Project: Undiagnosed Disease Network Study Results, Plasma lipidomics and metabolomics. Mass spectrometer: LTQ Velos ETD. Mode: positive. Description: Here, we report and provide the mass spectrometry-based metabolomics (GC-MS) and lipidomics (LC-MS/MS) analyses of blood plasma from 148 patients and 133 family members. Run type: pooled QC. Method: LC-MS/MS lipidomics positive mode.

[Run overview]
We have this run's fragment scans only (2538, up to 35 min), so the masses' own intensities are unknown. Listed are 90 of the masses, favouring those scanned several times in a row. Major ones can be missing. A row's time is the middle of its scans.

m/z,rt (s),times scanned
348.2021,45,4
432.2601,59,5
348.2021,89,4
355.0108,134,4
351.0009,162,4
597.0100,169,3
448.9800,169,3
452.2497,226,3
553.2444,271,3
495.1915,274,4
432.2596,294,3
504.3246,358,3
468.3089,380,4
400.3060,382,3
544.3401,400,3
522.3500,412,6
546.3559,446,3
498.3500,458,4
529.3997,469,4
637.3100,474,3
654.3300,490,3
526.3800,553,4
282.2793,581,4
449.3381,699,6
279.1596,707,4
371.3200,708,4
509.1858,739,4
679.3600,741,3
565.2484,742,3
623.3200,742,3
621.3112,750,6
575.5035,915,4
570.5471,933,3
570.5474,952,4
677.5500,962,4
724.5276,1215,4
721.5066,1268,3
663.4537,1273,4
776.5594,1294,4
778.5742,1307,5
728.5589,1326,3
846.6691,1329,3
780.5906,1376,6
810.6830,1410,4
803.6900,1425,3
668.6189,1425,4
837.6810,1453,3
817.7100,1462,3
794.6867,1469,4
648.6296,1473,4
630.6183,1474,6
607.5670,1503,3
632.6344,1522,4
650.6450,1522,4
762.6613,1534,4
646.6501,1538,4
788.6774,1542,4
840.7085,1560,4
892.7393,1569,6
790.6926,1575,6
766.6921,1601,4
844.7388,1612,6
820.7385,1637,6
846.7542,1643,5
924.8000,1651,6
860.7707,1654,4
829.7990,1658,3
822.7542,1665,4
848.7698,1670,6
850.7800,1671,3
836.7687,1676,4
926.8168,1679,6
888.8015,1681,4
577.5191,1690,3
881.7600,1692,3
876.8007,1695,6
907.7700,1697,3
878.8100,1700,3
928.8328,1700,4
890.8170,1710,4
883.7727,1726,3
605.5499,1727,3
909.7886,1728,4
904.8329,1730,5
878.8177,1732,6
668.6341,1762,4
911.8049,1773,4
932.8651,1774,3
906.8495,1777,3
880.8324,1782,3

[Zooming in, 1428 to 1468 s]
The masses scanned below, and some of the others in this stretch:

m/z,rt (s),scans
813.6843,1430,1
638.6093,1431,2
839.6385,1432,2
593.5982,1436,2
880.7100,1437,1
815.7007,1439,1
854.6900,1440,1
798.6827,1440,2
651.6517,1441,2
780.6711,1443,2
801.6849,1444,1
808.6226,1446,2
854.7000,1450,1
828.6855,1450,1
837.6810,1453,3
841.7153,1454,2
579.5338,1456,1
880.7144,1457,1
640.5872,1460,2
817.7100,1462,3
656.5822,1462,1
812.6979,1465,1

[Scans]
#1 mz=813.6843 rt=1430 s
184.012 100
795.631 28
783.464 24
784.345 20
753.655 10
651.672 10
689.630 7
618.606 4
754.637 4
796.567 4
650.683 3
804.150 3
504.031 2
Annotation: Best ion formula, uncertain: C47H94N2O6P+. This scan alone may not settle the call.

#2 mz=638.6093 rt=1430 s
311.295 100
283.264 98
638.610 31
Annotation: Best ion formula, uncertain: C40H80NO4+. (p = 0.85).
Assigned peaks: m/z 638.610 precursor; m/z 311.295 C20H39O2+; m/z 283.264 C18H35O2+

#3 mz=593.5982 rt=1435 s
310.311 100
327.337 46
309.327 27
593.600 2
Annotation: Likely CCCCCCCCCCCCCCCCCC(=O)NCCNC(=O)CCCCCCCCCCCCCCCCC or a close isomer (C38H76N2O2, [M+H]+). (p = 0.75).
Assigned peaks: m/z 593.600 precursor; m/z 327.337 C20H43N2O+; m/z 310.311 C20H40NO+; m/z 309.327 C20H41N2+

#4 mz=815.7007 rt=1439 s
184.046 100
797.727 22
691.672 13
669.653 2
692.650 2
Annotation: Best ion formula, uncertain: C47H96N2O6P+.

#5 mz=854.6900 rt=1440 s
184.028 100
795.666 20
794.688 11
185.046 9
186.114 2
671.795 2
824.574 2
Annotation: Best ion formula, uncertain: C50H95NO7P+. What was isolated is the M+2 isotope of that ion. (p = 0.52)

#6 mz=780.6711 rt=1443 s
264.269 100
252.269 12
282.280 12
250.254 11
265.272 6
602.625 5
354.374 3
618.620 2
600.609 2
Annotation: Ion C47H90NO7+, likely [M+H-H2O]+ of C47H91NO8; structure open. (p = 0.99).
Assigned peaks: m/z 602.625 C41H80NO+; m/z 282.280 C18H36NO+; m/z 264.269 C18H34N+; m/z 252.269 C17H34N+; m/z 250.254 C17H32N+

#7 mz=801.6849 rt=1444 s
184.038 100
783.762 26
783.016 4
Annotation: Tentatively the lipid SM 41:1;O2 (C46H93N2O6P, [M+H]+). (p = 0.53).
Assigned peaks: m/z 184.038 C4H11NO5P+

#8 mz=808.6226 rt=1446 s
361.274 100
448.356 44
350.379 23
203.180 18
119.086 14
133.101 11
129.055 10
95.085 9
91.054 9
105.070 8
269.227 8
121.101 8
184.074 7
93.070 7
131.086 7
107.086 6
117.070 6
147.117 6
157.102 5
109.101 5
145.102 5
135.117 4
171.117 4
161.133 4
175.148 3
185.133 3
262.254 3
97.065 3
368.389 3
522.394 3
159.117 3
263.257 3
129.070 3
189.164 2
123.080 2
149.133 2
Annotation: The ion is C47H87NO7P+. (p = 0.99).
Assigned peaks: m/z 448.356 C24H51NO4P+; m/z 361.274 C23H37O3+; m/z 350.379 C24H48N+; m/z 269.227 C20H29+; m/z 203.180 C15H23+; m/z 184.074 C5H15NO4P+; m/z 171.117 C13H15+; m/z 157.102 C12H13+; m/z 147.117 C11H15+; m/z 145.102 C11H13+; m/z 135.117 C10H15+; m/z 133.101 C10H13+; m/z 131.086 C10H11+; m/z 129.055 C6H9O3+; m/z 121.101 C9H13+; m/z 119.086 C9H11+; m/z 117.070 C9H9+; m/z 109.101 C8H13+; m/z 107.086 C8H11+; m/z 105.070 C8H9+; m/z 95.085 C7H11+; m/z 93.070 C7H9+; m/z 91.054 C7H7+

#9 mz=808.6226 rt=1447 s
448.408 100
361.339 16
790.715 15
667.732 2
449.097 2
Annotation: The ion is C47H87NO7P+. (p = 0.97) Class: Glycerophospholipids. This scan alone may not settle the call.

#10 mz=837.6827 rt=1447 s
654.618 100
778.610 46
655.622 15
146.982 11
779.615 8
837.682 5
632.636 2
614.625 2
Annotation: Ion C47H95N2NaO6P+, likely [M+Na]+ of C47H95N2O6P; structure open. (p = 0.99). Class: Sphingolipids.
Assigned peaks: m/z 837.682 precursor; m/z 778.610 C44H86NNaO6P+; m/z 146.982 C2H5NaO4P+

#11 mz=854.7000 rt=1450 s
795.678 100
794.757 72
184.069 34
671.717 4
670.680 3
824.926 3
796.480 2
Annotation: Best ion formula, uncertain: C50H97NO7P+. This scan alone may not settle the call. Some main peaks are unassigned, so the spectrum may be mixed.

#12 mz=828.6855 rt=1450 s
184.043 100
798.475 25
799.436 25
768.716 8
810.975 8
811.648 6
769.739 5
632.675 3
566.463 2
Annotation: The ion is C48H95NO7P+. This scan alone may not settle the call.

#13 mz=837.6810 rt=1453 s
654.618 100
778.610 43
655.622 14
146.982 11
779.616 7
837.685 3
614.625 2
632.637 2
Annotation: Ion C47H95N2NaO6P+, likely [M+Na]+ of C47H95N2O6P; structure open. (p = 0.99). Class: Sphingolipids.
Assigned peaks: m/z 837.685 precursor; m/z 778.610 C44H86NNaO6P+; m/z 146.982 C2H5NaO4P+

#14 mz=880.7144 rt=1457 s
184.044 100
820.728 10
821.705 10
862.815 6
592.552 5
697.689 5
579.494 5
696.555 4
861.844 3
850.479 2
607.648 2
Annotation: Best ion formula, uncertain: C52H99NO7P+. This scan alone may not settle the call. (p = 0.73).
Assigned peaks: m/z 821.705 C50H96NO5P+•; m/z 697.689 C48H89O2+; m/z 579.494 C36H68O3P+

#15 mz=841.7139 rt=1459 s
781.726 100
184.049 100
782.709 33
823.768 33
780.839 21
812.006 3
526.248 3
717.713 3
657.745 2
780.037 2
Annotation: Best ion formula, uncertain: C49H98N2O6P+. This scan alone may not settle the call.

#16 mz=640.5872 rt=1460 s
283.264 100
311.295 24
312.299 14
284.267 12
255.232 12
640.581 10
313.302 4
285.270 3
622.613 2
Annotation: Best ion formula, uncertain: C39H78NO5+.
Assigned peaks: m/z 311.295 C20H39O2+; m/z 283.264 C18H35O2+; m/z 255.232 C16H31O2+

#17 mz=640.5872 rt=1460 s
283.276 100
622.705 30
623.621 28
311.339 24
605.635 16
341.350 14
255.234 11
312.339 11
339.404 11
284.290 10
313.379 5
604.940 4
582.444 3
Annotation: Best ion formula, uncertain: C39H78NO5+. Some main peaks are unassigned, so the spectrum may be mixed.

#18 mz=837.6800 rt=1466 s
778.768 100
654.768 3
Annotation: The ion is C47H95N2NaO6P+. This scan alone may not settle the call. Some main peaks are unassigned, so the spectrum may be mixed.

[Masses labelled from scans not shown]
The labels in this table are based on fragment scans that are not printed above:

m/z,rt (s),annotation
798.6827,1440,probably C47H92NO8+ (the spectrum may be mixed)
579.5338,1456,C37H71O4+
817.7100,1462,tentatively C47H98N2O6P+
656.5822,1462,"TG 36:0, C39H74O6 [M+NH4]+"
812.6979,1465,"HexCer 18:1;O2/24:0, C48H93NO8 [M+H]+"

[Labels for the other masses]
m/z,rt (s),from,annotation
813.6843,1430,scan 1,tentatively C47H94N2O6P+
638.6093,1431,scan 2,tentatively C40H80NO4+
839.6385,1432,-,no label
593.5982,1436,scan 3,"likely CCCCCCCCCCCCCCCCCC(=O)NCCNC(=O)CCCCCCCCCCCCCCCCC or an isomer, C38H76N2O2 [M+H]+, usually a lab contaminant"
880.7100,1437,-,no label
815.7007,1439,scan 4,tentatively C47H96N2O6P+
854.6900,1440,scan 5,perhaps an isotope peak of C50H95NO7P+
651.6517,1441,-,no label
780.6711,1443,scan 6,probably C47H91NO8 [M+H-H2O]+
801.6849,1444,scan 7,"tentatively SM 41:1;O2, C46H93N2O6P [M+H]+"
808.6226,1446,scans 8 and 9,C47H87NO7P+
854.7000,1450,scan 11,tentatively C50H97NO7P+ (the spectrum may be mixed)
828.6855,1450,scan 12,probably C48H95NO7P+
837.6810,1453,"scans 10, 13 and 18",probably C47H95N2O6P [M+Na]+
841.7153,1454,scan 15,tentatively C49H98N2O6P+
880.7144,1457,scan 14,tentatively C52H99NO7P+
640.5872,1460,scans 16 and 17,tentatively C39H78NO5+